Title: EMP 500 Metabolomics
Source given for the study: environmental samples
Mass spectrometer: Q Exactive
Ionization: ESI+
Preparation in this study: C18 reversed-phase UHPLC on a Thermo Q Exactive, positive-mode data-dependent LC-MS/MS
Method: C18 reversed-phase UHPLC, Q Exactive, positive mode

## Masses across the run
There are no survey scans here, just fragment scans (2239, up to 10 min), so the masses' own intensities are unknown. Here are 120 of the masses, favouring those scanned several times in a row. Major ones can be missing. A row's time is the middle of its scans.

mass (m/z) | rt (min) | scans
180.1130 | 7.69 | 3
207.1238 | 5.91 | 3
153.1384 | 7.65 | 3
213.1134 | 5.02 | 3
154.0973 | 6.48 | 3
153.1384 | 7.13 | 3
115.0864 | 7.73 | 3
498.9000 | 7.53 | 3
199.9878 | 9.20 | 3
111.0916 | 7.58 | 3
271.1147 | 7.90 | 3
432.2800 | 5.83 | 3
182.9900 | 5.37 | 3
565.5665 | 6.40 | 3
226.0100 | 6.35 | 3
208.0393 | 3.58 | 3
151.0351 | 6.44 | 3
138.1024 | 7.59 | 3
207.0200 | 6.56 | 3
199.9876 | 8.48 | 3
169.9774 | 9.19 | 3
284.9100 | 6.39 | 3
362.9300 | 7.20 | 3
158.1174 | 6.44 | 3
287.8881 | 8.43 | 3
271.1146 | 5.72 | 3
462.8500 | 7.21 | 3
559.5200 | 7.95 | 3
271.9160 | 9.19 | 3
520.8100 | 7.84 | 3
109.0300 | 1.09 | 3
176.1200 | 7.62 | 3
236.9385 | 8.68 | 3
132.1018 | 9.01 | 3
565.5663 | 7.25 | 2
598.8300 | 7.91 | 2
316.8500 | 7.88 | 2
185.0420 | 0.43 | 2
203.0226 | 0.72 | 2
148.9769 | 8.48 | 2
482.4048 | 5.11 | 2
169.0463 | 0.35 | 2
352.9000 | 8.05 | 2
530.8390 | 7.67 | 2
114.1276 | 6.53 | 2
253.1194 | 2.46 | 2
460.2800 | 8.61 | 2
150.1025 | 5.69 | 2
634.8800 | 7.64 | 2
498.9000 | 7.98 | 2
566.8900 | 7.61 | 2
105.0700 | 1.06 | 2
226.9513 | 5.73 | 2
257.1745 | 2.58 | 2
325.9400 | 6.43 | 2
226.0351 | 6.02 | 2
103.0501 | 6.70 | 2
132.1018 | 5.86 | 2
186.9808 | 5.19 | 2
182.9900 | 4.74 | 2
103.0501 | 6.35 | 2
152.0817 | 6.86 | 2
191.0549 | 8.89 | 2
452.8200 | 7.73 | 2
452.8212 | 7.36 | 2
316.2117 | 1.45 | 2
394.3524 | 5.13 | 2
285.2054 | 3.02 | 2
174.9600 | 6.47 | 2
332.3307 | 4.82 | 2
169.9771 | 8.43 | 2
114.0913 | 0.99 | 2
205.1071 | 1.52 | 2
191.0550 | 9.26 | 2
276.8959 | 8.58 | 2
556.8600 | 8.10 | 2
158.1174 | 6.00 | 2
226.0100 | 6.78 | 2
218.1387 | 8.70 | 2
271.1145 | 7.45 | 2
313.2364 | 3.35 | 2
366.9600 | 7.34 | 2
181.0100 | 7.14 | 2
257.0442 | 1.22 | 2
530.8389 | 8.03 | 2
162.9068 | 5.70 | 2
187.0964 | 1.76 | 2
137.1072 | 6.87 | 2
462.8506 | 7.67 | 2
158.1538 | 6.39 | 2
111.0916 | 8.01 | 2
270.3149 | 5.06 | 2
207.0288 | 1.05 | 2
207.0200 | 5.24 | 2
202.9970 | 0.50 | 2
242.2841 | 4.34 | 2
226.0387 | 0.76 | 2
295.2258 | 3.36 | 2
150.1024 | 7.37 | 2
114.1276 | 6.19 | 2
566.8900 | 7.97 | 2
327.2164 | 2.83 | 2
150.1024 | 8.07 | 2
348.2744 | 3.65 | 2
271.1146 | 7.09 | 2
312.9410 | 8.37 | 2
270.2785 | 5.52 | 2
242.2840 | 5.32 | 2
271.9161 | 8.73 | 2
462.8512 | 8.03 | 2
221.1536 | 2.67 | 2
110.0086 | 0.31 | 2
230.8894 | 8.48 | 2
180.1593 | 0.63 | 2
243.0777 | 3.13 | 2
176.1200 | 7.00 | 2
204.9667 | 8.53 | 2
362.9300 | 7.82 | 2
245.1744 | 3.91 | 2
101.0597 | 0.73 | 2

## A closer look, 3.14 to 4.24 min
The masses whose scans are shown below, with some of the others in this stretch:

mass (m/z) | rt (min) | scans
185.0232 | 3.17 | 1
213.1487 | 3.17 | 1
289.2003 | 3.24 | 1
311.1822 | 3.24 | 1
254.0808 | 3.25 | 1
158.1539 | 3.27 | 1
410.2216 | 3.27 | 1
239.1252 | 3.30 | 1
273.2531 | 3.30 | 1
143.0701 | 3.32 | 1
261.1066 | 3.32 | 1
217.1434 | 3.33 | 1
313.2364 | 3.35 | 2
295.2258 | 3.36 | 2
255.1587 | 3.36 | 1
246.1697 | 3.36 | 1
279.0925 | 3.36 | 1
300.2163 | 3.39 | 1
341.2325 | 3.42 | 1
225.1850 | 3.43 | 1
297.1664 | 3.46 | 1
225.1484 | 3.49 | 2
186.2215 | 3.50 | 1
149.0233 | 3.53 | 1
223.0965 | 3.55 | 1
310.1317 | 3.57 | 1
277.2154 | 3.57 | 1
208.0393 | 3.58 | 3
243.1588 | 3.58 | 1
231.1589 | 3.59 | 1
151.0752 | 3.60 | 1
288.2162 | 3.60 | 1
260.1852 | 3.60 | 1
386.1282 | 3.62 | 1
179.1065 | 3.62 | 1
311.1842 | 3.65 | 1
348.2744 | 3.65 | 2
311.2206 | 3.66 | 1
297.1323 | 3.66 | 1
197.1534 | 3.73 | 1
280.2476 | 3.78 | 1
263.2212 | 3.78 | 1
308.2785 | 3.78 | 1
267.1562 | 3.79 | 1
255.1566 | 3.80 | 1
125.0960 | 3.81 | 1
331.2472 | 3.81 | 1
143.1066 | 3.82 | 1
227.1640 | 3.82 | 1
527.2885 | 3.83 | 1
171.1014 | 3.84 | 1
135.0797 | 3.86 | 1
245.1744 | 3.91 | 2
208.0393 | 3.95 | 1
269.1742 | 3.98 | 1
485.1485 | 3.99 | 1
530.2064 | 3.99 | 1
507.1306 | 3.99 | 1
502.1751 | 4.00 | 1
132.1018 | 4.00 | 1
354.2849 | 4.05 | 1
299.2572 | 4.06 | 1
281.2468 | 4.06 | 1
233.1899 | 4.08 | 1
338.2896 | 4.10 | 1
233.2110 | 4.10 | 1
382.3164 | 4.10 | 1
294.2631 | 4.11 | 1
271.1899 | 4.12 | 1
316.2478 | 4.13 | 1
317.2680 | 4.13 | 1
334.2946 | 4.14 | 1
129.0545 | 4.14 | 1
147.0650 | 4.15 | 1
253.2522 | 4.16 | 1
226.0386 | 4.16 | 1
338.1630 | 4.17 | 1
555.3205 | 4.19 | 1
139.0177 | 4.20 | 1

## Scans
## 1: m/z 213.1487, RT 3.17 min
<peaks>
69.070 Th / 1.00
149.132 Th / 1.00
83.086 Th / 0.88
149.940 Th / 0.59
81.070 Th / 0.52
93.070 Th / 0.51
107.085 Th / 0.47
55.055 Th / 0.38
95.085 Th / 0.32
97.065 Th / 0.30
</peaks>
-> Putatively Dodecanedioic acid (C12H22O4, [M+H-H2O]+): O=C(O)CCCCCCCCCCC(=O)O The spectrum does not place double bonds or branches.
Peak assignments: 55.055 C4H7+ (C8H14O3 lost); 69.070 C5H9+ (C7H12O3 lost); 81.070 C6H9+ (C6H12O3 lost); 83.086 C6H11+ (C6H10O3 lost); 93.070 C7H9+ (C5H12O3 lost); 95.085 C7H11+ (C5H10O3 lost); 97.065 C6H9O+ (C6H12O2 lost); 107.085 C8H11+ (C4H10O3 lost); 149.132 C11H17+ (CH2O2 + H2O lost)

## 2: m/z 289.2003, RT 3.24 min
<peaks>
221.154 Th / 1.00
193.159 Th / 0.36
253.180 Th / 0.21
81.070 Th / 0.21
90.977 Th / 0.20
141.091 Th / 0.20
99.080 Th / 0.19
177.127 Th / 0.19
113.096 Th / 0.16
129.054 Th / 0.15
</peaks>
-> Likely formula C15H28O5 ([M+H]+, ion C15H29O5+).
Peak assignments: 81.070 C6H9+; 99.080 C6H11O+ (C9H18O4 lost); 113.096 C7H13O+ (C8H16O4 lost); 129.054 C6H9O3+ (C9H20O2 lost); 141.091 C8H13O2+ (C7H16O3 lost); 177.127 C12H17O+; 193.159 C13H21O+; 221.154 C14H21O2+; 253.180 C15H25O3+ (2 H2O lost)

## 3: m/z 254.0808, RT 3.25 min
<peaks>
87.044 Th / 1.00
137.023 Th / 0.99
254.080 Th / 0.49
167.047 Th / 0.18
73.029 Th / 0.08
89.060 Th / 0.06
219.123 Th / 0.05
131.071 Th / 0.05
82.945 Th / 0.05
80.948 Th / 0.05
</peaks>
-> Best ion formula, uncertain: C15H12NO3+.

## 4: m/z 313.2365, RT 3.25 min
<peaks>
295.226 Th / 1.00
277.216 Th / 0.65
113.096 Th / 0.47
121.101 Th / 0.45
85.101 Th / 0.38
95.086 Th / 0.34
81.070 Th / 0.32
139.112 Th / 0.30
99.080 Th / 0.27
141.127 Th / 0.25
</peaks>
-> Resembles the [M+H-H2O]+ spectrum of FA 18:1;O2 (m/z 297.2424); the precursor differs by +O. (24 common, 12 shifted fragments) That gives C18H33O4+. Probably an extra oxygen (hydroxylated or oxidized form); the site is not known. The scaffold is a hypothesis.
Peak assignments: 81.070 C6H9+; 85.101 C6H13+; 95.086 C7H11+; 99.080 C6H11O+; 113.096 C7H13O+; 121.101 C9H13+ (C9H20O4 lost); 139.112 C9H15O+ (C9H18O3 lost); 277.216 C18H29O2+ (2 H2O lost); 295.226 C18H31O3+ (H2O lost)

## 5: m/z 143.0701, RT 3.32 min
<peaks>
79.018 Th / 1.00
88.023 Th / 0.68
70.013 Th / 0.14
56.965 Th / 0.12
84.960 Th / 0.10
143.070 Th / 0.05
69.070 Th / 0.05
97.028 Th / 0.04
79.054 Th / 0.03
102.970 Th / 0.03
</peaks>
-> Ion formula C7H11O3+; adduct and structure open.
Peak assignments: 69.070 C5H9+ (C2H2O3 lost); 79.018 C5H3O+; 143.070 precursor
Candidates for C7H10O3 [M+H]+, with the chance of each: Glycidyl methacrylate, C=C(C)C(=O)OCC1CO1 (0.12); Diallyl carbonate, C=CCOC(=O)OCC=C (0.04); other (0.84)

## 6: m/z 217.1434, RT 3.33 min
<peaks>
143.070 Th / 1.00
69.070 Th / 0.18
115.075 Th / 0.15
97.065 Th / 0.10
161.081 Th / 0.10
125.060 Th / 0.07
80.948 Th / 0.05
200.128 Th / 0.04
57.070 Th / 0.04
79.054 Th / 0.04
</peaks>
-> Likely formula C11H20O4 ([M+H]+, ion C11H21O4+).
Peak assignments: 57.070 C4H9+ (C7H12O4 lost); 69.070 C5H9+ (C6H12O4 lost); 97.065 C6H9O+ (C5H12O3 lost); 115.075 C6H11O2+ (C5H10O2 lost); 143.070 C7H11O3+ (C4H10O lost); 161.081 C7H13O4+ (C4H8 lost)

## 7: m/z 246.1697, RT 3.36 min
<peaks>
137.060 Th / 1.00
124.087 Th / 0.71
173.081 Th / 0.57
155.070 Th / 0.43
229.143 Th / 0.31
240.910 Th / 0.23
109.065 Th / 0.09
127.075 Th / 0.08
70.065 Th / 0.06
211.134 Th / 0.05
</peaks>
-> Likely formula C12H20O4 ([M+NH4]+, ion C12H24NO4+).

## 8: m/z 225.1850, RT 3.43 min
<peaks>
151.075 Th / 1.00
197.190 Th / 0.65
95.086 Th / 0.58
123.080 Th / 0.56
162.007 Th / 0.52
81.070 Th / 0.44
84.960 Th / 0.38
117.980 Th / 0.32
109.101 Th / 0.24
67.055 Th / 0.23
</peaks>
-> Ion formula C14H25O2+; adduct and structure open.
Peak assignments: 67.055 C5H7+ (C9H18O2 lost); 81.070 C6H9+ (C8H16O2 lost); 95.086 C7H11+ (C7H14O2 lost); 109.101 C8H13+ (C6H12O2 lost); 123.080 C8H11O+ (C6H14O lost); 197.190 C13H25O+ (CO lost)

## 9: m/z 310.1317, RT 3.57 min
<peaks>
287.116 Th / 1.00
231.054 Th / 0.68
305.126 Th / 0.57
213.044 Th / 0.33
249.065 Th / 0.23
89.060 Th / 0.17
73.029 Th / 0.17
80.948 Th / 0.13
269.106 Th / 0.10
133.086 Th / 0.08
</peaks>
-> Small ions: 89.060 C4H9O2+, 73.029 C3H5O2+. Commonly read as 89.060 (polyethylene glycol unit), though other structures fit.

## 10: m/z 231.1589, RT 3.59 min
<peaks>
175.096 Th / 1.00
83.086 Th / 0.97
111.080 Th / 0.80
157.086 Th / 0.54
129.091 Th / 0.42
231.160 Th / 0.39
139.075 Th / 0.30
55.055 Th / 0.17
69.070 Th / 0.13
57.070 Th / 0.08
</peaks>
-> Likely formula C12H22O4 ([M+H]+, ion C12H23O4+). Likely class: Fatty Acyls.
Peak assignments: 55.055 C4H7+ (C8H16O4 lost); 57.070 C4H9+ (C8H14O4 lost); 69.070 C5H9+ (C7H14O4 lost); 83.086 C6H11+ (C6H12O4 lost); 111.080 C7H11O+ (C5H12O3 lost); 129.091 C7H13O2+ (C5H10O2 lost); 157.086 C8H13O3+ (C4H10O lost); 175.096 C8H15O4+ (C4H8 lost); 231.160 precursor

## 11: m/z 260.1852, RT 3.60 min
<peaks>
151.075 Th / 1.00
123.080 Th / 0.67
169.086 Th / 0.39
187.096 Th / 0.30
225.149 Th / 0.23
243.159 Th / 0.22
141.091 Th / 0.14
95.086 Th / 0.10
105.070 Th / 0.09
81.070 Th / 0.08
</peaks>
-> Likely formula C13H22O4 ([M+NH4]+, ion C13H26NO4+).
Peak assignments: 81.070 C6H9+ (C7H17NO4 lost); 95.086 C7H11+ (C6H15NO4 lost); 105.070 C8H9+; 123.080 C8H11O+; 141.091 C8H13O2+ (C5H13NO2 lost); 187.096 C9H15O4+ (C4H11N lost); 225.149 C13H21O3+ (H2O + NH3 lost); 243.159 C13H23O4+ (NH3 lost)

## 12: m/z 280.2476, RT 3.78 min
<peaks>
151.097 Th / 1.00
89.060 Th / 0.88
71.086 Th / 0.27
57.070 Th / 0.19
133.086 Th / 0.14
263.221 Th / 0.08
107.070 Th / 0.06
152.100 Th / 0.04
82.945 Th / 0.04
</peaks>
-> Likely formula C14H30O4 ([M+NH4]+, ion C14H34NO4+). Likely class: Organooxygen compounds.
Peak assignments: 57.070 C4H9+; 71.086 C5H11+; 107.070 C4H11O3+ (C10H23NO lost); 151.097 C6H15O4+ (C8H19N lost); 263.221 C14H31O4+ (NH3 lost)
Candidates for C14H30O4 [M+NH4]+, with the chance of each: 2-[2-(2-octoxyethoxy)ethoxy]ethanol, CCCCCCCCOCCOCCOCCO (0.43); other (0.57)

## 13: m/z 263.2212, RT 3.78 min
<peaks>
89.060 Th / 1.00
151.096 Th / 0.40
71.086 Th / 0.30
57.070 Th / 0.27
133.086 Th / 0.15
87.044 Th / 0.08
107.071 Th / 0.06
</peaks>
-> Comes out with scan 12, and together they fit one molecule, C14H30O4, as [M+NH4]+ there and [M+H]+ here. [M+H]+ of C14H30O4; best candidate, uncertain: 2-[2-(2-octoxyethoxy)ethoxy]ethanol, CCCCCCCCOCCOCCOCCO.
Peak assignments: 57.070 C4H9+; 71.086 C5H11+ (C9H20O4 lost); 87.044 C4H7O2+; 107.071 C4H11O3+ (C10H20O lost); 151.096 C6H15O4+ (C8H16 lost)
Candidates for C14H30O4 [M+H]+, with the chance of each: 2-[2-(2-octoxyethoxy)ethoxy]ethanol, CCCCCCCCOCCOCCOCCO (0.70); 2-[2-[2-(2-ethylhexoxy)ethoxy]ethoxy]ethanol, CCCCC(CC)COCCOCCOCCO (0.04); other (0.26)

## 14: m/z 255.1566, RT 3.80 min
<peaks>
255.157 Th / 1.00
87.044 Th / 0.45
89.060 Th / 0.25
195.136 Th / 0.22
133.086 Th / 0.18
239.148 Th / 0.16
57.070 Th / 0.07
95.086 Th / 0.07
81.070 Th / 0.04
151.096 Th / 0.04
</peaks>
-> Likely formula C12H24O4 ([M+Na]+, ion C12H24NaO4+).
Peak assignments: 57.070 C4H9+ (C8H15NaO4 lost); 81.070 C6H9+; 87.044 C4H7O2+ (C8H17NaO2 lost); 89.060 C4H9O2+ (C8H15NaO2 lost); 95.086 C7H11+; 133.086 C6H13O3+ (C6H11NaO lost); 151.096 C6H15O4+ (C6H9Na lost); 195.136 C10H20NaO2+ (C2H4O2 lost); 255.157 precursor

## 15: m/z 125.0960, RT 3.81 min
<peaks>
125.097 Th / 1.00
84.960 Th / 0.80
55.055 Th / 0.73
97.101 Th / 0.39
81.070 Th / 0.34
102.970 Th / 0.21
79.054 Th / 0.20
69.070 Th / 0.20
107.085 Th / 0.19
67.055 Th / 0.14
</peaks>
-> Ion formula C8H13O+; adduct and structure open.
Peak assignments: 55.055 C4H7+ (C4H6O lost); 67.055 C5H7+ (C3H6O lost); 69.070 C5H9+ (C3H4O lost); 79.054 C6H7+ (C2H6O lost); 81.070 C6H9+ (C2H4O lost); 97.101 C7H13+ (CO lost); 107.085 C8H11+ (H2O lost); 125.097 precursor

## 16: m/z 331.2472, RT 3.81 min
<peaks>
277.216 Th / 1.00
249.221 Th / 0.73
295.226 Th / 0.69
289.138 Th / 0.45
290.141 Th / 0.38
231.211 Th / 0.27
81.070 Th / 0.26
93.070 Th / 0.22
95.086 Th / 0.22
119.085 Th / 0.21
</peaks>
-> A weak lead: FA 18:1;O3, C18H34O5, [M+H]+.
Peak assignments: 81.070 C6H9+; 93.070 C7H9+; 95.086 C7H11+; 119.085 C9H11+; 231.211 C17H27+; 249.221 C17H29O+; 277.216 C18H29O2+ (3 H2O lost); 295.226 C18H31O3+ (2 H2O lost)

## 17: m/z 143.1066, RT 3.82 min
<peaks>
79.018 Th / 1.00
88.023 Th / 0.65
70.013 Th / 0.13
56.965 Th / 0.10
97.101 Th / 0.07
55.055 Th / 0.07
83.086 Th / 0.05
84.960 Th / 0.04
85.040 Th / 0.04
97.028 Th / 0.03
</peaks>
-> Likely formula C8H14O2 ([M+H]+, ion C8H15O2+). Much of the strong signal is not assigned to this ion.

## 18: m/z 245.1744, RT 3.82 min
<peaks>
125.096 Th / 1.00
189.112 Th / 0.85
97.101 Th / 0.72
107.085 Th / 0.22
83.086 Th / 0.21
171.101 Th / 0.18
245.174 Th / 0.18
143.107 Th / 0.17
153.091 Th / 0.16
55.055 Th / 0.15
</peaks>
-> Likely formula C13H24O4 ([M+H]+, ion C13H25O4+). Likely class: Fatty Acyls.
Peak assignments: 55.055 C4H7+ (C9H18O4 lost); 83.086 C6H11+ (C7H14O4 lost); 97.101 C7H13+ (C6H12O4 lost); 107.085 C8H11+; 125.096 C8H13O+ (C5H12O3 lost); 143.107 C8H15O2+ (C5H10O2 lost); 171.101 C9H15O3+ (C4H10O lost); 189.112 C9H17O4+ (C4H8 lost); 245.174 precursor
Candidates for C13H24O4 [M+H]+, with the chance of each: 9-butoxy-9-oxononanoic acid, CCCCOC(=O)CCCCCCCC(=O)O (in silico) (0.16); other (0.84)

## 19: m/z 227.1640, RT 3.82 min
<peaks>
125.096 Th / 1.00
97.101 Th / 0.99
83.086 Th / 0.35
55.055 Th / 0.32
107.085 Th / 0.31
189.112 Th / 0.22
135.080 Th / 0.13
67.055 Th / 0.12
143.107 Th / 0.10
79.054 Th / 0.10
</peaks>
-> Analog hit: Azelaic acid | O=C(O)CCCCCCCC(=O)O | [M+H-H2O]+ | delta +56.0626 | +C4H8. (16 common, 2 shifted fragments) Ion formula C13H23O3+. Reads as C4H8 more (longer chain). The scaffold is a hypothesis.
Peak assignments: 55.055 C4H7+ (C9H16O3 lost); 67.055 C5H7+ (C8H16O3 lost); 79.054 C6H7+ (C7H16O3 lost); 83.086 C6H11+ (C7H12O3 lost); 97.101 C7H13+ (C6H10O3 lost); 107.085 C8H11+ (C5H12O3 lost); 125.096 C8H13O+ (C5H10O2 lost); 143.107 C8H15O2+ (C5H8O lost)

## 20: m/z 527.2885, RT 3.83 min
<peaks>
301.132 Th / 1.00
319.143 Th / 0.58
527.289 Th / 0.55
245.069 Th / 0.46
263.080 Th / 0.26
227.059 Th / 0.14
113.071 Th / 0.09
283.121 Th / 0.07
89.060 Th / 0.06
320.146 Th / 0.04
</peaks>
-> Small ions: 113.071 C5H9N2O+, 89.060 C4H9O2+.

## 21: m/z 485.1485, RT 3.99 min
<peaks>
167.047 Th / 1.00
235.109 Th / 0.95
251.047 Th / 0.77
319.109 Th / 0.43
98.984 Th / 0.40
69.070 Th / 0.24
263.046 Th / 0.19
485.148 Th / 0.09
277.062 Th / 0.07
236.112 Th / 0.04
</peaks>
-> Best ion formula, uncertain: C22H31O8P2+.
Peak assignments: 69.070 C5H9+; 98.984 H4O4P+; 167.047 C5H12O4P+; 235.109 C10H20O4P+; 251.047 C12H12O4P+; 263.046 C13H12O4P+; 277.062 C14H14O4P+; 485.148 precursor
Candidates for C22H30O8P2 [M+H]+, with the chance of each: CC1(C)COP(=O)(OCC(C)(C)COP(=O)(Oc2ccccc2)Oc2ccccc2)OC1 (in silico) (0.19); other (0.81)

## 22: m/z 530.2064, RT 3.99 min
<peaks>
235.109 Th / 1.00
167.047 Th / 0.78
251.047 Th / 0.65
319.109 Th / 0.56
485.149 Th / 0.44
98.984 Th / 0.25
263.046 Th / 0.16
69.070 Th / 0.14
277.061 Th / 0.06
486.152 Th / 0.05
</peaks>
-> Mass differences fit C2H7N to 485.149. Small ions: 69.070 C5H9+.

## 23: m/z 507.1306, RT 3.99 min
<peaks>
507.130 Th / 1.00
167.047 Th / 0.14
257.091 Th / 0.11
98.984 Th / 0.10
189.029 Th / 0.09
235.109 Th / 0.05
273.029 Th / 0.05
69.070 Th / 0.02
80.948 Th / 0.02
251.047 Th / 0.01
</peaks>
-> Small ions: 69.070 C5H9+. Formula candidates: C26H24N2O7P+ 0.08.

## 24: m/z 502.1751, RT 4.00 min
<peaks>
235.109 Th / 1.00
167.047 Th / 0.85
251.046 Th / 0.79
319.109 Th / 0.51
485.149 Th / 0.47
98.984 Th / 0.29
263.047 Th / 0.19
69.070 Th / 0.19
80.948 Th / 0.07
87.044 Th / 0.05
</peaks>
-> Mass differences fit NH3 to 485.149. Small ions: 69.070 C5H9+.

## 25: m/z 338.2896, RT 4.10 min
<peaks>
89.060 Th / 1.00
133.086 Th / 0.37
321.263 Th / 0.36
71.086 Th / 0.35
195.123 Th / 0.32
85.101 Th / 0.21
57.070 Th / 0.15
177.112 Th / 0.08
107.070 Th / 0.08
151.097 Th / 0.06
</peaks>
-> Likely formula C17H36O5 ([M+NH4]+, ion C17H40NO5+). Likely class: Organooxygen compounds.
Peak assignments: 57.070 C4H9+; 71.086 C5H11+; 85.101 C6H13+; 107.070 C4H11O3+; 151.097 C6H15O4+ (C11H25NO lost); 195.123 C8H19O5+ (C9H21N lost); 321.263 C17H37O5+ (NH3 lost)
Candidates for C17H36O5 [M+NH4]+, with the chance of each: 2-[2-[2-(2-nonoxyethoxy)ethoxy]ethoxy]ethanol, CCCCCCCCCOCCOCCOCCOCCO (0.29); 2-[2-[2-[2-(7-methyloctoxy)ethoxy]ethoxy]ethoxy]ethanol, CC(C)CCCCCCOCCOCCOCCOCCO (0.18); 2-[2-[2-[2-(6-methyloctoxy)ethoxy]ethoxy]ethoxy]ethanol, CCC(C)CCCCCOCCOCCOCCOCCO (0.09); other (0.44)

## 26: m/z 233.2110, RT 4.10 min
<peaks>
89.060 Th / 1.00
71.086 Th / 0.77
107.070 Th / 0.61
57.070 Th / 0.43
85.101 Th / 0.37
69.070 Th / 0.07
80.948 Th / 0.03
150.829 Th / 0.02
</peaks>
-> [M+H]+ of C13H28O3; best candidate, uncertain: 2-(2-nonoxyethoxy)ethanol, CCCCCCCCCOCCOCCO. Likely class: Organooxygen compounds.
Peak assignments: 57.070 C4H9+ (C9H20O3 lost); 69.070 C5H9+; 71.086 C5H11+ (C8H18O3 lost); 85.101 C6H13+ (C7H16O3 lost); 107.070 C4H11O3+ (C9H18 lost)
Candidates for C13H28O3 [M+H]+, with the chance of each: 2-(2-nonoxyethoxy)ethanol, CCCCCCCCCOCCOCCO (0.57); 2-[2-(7-methyloctoxy)ethoxy]ethanol, CC(C)CCCCCCOCCOCCO (0.04); other (0.39)

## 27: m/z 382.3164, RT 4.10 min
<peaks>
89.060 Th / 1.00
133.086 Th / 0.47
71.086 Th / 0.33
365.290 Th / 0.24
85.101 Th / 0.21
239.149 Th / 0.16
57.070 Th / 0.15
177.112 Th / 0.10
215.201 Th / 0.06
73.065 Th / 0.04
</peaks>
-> Tentatively 3,6,9,12,15-Pentaoxatetracosan-1-ol, CCCCCCCCCOCCOCCOCCOCCOCCO or a related isomer (C19H40O6, [M+NH4]+). Likely class: Organooxygen compounds.
Peak assignments: 57.070 C4H9+; 71.086 C5H11+; 73.065 C4H9O+; 85.101 C6H13+; 89.060 C4H9O2+; 133.086 C6H13O3+; 177.112 C8H17O4+; 239.149 C10H23O6+ (C9H21N lost); 365.290 C19H41O6+ (NH3 lost)
Candidates for C19H40O6 [M+NH4]+, with the chance of each: 3,6,9,12,15-Pentaoxatetracosan-1-ol, CCCCCCCCCOCCOCCOCCOCCOCCO (0.37); CCC(C)CCCCCOCCOCCOCCOCCOCCO (0.07); CCCCCCC(C)COCCOCCOCCOCCOCCO (0.07); CCCC(C)CCCCOCCOCCOCCOCCOCCO (0.05); CCCCCC(C)CCOCCOCCOCCOCCOCCO (0.05); other (0.39)

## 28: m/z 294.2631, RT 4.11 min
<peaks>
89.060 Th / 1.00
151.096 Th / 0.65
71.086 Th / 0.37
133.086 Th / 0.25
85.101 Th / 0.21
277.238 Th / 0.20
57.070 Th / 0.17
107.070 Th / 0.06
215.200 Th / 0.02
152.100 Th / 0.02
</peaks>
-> Likely formula C15H32O4 ([M+NH4]+, ion C15H36NO4+). Likely class: Organooxygen compounds.
Peak assignments: 57.070 C4H9+; 71.086 C5H11+; 85.101 C6H13+; 107.070 C4H11O3+ (C11H25NO lost); 151.096 C6H15O4+ (C9H21N lost); 277.238 C15H33O4+ (NH3 lost)
Candidates for C15H32O4 [M+NH4]+, with the chance of each: 2-[2-(2-nonoxyethoxy)ethoxy]ethanol, CCCCCCCCCOCCOCCOCCO (0.49); 2-[2-[2-(7-methyloctoxy)ethoxy]ethoxy]ethanol, CC(C)CCCCCCOCCOCCOCCO (0.04); 2-[2-[2-(6-methyloctoxy)ethoxy]ethoxy]ethanol, CCC(C)CCCCCOCCOCCOCCO (0.04); other (0.43)

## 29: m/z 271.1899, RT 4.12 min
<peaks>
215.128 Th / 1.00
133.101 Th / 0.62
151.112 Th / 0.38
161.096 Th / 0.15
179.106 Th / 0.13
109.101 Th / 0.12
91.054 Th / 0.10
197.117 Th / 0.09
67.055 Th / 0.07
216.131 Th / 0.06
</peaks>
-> Likely formula C15H26O4 ([M+H]+, ion C15H27O4+).
Peak assignments: 67.055 C5H7+; 91.054 C7H7+; 109.101 C8H13+ (C7H14O4 lost); 133.101 C10H13+; 151.112 C10H15O+ (C5H12O3 lost); 197.117 C11H17O3+ (C4H10O lost); 215.128 C11H19O4+ (C4H8 lost)

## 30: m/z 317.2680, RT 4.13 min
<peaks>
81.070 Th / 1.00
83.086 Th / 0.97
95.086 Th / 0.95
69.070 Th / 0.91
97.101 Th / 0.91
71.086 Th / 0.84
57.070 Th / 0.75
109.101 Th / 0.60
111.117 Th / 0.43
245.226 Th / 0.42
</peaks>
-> Formula C18H36O4, ion [M+H]+. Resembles 9,10-Dihydroxystearic acid (CCCCCCCCC(O)C(O)CCCCCCCC(=O)O) but not peak for peak; possibly an isomer. Shorthand FA 18:0;O2. Chain isomers are possible.
Peak assignments: 57.070 C4H9+; 69.070 C5H9+; 71.086 C5H11+; 81.070 C6H9+; 83.086 C6H11+; 95.086 C7H11+; 97.101 C7H13+; 109.101 C8H13+

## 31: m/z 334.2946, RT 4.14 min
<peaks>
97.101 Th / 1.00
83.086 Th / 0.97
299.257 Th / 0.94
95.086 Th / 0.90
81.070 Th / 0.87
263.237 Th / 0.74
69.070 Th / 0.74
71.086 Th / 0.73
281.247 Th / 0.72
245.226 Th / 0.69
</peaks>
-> Appears at about the same time as scan 30, and together they fit one molecule, C18H36O4, as [M+H]+ there and [M+NH4]+ here. Level 3: C18H36O4 | [M+NH4]+ | 9,10-Dihydroxystearic acid or isomer | CCCCCCCCC(O)C(O)CCCCCCCC(=O)O The spectrum does not place double bonds or branches. Class: Lipids and lipid-like molecules > Fatty Acyls.
Peak assignments: 69.070 C5H9+; 71.086 C5H11+; 81.070 C6H9+; 83.086 C6H11+; 95.086 C7H11+; 97.101 C7H13+; 245.226 C18H29+; 263.237 C18H31O+; 281.247 C18H33O2+ (2 H2O + NH3 lost); 299.257 C18H35O3+ (H2O + NH3 lost)

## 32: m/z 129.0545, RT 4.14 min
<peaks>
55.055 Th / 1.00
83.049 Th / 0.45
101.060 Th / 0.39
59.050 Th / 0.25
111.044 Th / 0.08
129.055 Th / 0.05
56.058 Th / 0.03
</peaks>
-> Ion formula C6H9O3+; adduct and structure open.
Peak assignments: 55.055 C4H7+ (C2H2O3 lost); 59.050 C3H7O+ (C3H2O2 lost); 83.049 C5H7O+ (CH2O2 lost); 101.060 C5H9O2+ (CO lost); 111.044 C6H7O2+ (H2O lost); 129.055 precursor

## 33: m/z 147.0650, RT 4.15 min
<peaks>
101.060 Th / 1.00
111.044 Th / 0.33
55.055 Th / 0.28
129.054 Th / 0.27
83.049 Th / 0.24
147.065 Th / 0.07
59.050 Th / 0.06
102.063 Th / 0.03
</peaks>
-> Putatively adipic acid (C6H10O4, [M+H]+): O=C(O)CCCCC(=O)O.
Peak assignments: 55.055 C4H7+ (C2H4O4 lost); 59.050 C3H7O+ (C3H4O3 lost); 83.049 C5H7O+ (CH2O2 + H2O lost); 101.060 C5H9O2+ (CH2O2 lost); 111.044 C6H7O2+ (2 H2O lost); 129.054 C6H9O3+ (H2O lost); 147.065 precursor

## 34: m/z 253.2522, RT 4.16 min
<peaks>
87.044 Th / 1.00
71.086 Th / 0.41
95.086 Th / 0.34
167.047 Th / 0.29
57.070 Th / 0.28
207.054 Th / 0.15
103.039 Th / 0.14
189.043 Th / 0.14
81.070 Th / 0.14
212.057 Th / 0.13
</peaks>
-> Ion formula C17H33O+; adduct and structure open. Much of the strong signal is not assigned to this ion.

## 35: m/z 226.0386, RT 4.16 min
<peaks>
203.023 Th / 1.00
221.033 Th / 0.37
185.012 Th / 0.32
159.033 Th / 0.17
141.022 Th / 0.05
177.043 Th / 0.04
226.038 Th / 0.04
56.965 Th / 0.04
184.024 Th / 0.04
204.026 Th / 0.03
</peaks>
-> Probably not a sample metabolite as such: calcium adduct ion, CaC8H12NO4+.

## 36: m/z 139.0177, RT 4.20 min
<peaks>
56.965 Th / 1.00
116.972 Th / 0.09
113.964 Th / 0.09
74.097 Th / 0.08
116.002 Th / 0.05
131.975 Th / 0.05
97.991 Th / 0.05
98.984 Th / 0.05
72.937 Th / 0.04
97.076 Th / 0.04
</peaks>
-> Likely inorganic or metal-containing ion.

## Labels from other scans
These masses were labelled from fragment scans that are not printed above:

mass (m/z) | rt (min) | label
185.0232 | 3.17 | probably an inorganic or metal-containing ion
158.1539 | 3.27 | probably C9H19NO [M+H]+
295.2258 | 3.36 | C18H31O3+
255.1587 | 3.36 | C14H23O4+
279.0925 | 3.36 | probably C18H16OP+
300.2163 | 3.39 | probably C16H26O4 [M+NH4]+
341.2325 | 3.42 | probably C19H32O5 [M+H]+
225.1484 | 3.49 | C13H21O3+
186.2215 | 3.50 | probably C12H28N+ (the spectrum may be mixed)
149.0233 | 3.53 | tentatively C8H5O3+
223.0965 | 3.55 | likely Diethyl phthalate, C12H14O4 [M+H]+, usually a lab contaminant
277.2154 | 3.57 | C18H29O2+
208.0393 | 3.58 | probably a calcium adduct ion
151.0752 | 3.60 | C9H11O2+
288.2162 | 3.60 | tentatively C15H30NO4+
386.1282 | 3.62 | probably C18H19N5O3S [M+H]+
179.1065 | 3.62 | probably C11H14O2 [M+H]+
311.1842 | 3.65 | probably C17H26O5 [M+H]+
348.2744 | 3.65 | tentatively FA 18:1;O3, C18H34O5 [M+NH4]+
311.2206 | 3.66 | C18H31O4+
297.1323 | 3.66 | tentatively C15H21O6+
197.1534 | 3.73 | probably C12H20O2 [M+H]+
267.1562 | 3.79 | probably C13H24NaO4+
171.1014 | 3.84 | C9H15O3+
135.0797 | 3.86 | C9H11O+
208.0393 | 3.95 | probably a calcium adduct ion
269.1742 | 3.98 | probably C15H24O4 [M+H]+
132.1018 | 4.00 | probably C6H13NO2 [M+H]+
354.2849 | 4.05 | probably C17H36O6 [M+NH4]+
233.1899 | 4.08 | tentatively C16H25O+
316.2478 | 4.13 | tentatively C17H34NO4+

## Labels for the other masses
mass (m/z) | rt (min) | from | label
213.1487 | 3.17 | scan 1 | putatively Dodecanedioic acid or an isomer, C12H22O4 [M+H-H2O]+
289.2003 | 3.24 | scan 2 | probably C15H28O5 [M+H]+
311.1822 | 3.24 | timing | probably [M+Na]+ of the molecule that gives 289.2003 (C15H28O5)
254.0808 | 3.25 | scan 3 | tentatively C15H12NO3+
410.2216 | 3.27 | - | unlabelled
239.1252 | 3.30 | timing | probably [M+Na]+ of the molecule that gives 217.1434 (C11H20O4)
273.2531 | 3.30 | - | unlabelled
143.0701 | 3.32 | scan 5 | C7H11O3+
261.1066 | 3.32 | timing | probably [M+2Na-H]+ of the molecule that gives 217.1434 (C11H20O4)
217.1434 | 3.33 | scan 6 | probably C11H20O4 [M+H]+
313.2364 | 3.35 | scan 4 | C18H33O4+
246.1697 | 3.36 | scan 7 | probably C12H20O4 [M+NH4]+
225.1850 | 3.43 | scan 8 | C14H25O2+
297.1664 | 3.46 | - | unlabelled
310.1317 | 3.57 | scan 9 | unlabelled
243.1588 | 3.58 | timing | probably [M+H]+ of the molecule that gives 260.1852 (C13H22O4)
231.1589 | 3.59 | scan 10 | probably C12H22O4 [M+H]+
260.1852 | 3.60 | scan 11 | probably C13H22O4 [M+NH4]+
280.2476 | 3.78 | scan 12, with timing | probably [M+NH4]+ of the molecule that gives 263.2212 (tentatively 2-[2-(2-octoxyethoxy)ethoxy]ethanol), usually a lab contaminant
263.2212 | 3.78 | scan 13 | tentatively 2-[2-(2-octoxyethoxy)ethoxy]ethanol, C14H30O4 [M+H]+, usually a lab contaminant
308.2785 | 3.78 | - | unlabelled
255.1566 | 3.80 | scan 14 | probably C12H24O4 [M+Na]+
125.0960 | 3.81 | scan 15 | C8H13O+
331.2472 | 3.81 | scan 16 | tentatively FA 18:1;O3, C18H34O5 [M+H]+
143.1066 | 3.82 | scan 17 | probably C8H14O2 [M+H]+ (the spectrum may be mixed)
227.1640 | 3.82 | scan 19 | C13H23O3+
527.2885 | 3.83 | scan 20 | unlabelled
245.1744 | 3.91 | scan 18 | probably C13H24O4 [M+H]+
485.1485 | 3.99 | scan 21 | tentatively C22H31O8P2+
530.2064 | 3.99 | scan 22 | unlabelled
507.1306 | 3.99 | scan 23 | unlabelled
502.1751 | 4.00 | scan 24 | unlabelled
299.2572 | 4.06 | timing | probably [M+H-H2O]+ of the molecule that gives 317.2680 (tentatively 9,10-Dihydroxystearic acid or an isomer)
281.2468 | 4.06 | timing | probably [M+H-2H2O]+ of the molecule that gives 317.2680 (tentatively 9,10-Dihydroxystearic acid or an isomer)
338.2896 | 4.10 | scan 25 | probably C17H36O5 [M+NH4]+
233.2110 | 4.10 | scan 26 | tentatively 2-(2-nonoxyethoxy)ethanol, C13H28O3 [M+H]+, usually a lab contaminant
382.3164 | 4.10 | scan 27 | tentatively 3,6,9,12,15-Pentaoxatetracosan-1-ol or an isomer, C19H40O6 [M+NH4]+, usually a lab contaminant
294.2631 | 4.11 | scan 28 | probably C15H32O4 [M+NH4]+
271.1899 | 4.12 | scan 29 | probably C15H26O4 [M+H]+
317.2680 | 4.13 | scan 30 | tentatively 9,10-Dihydroxystearic acid or an isomer, C18H36O4 [M+H]+
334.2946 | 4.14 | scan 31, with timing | probably [M+NH4]+ of the molecule that gives 317.2680 (tentatively 9,10-Dihydroxystearic acid or an isomer)
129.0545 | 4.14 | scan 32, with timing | probably [M+H-H2O]+ of the molecule that gives 147.0650 (putatively adipic acid)
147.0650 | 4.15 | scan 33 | putatively adipic acid, C6H10O4 [M+H]+
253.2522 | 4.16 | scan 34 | probably C17H33O+ (the spectrum may be mixed)
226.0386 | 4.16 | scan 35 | probably a calcium adduct ion
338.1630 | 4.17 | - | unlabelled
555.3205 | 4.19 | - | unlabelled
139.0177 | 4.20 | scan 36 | probably an inorganic or metal-containing ion

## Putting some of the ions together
- At 3.24 min, 2 masses probably come from one molecule, C15H28O5: 289.2003 [M+H]+ and 311.1822 [M+Na]+.
- At 3.33 min, 3 masses probably come from one molecule, C11H20O4: 217.1434 [M+H]+, 239.1252 [M+Na]+ and 261.1066 [M+2Na-H]+.
- At 3.60 min, 2 masses probably come from one molecule, C13H22O4: 260.1852 [M+NH4]+ and 243.1588 [M+H]+.
- At 3.78 min, 2 masses probably come from one molecule, tentatively 2-[2-(2-octoxyethoxy)ethoxy]ethanol (C14H30O4), usually a lab contaminant: 263.2212 [M+H]+ and 280.2476 [M+NH4]+.
- At 4.13 min, 4 masses probably come from one molecule, tentatively 9,10-Dihydroxystearic acid or an isomer (C18H36O4): 317.2680 [M+H]+, 334.2946 [M+NH4]+, 299.2572 [M+H-H2O]+ and 281.2468 [M+H-2H2O]+.
- At 4.15 min, 2 masses probably come from one molecule, putatively adipic acid (C6H10O4): 147.0650 [M+H]+ and 129.0545 [M+H-H2O]+.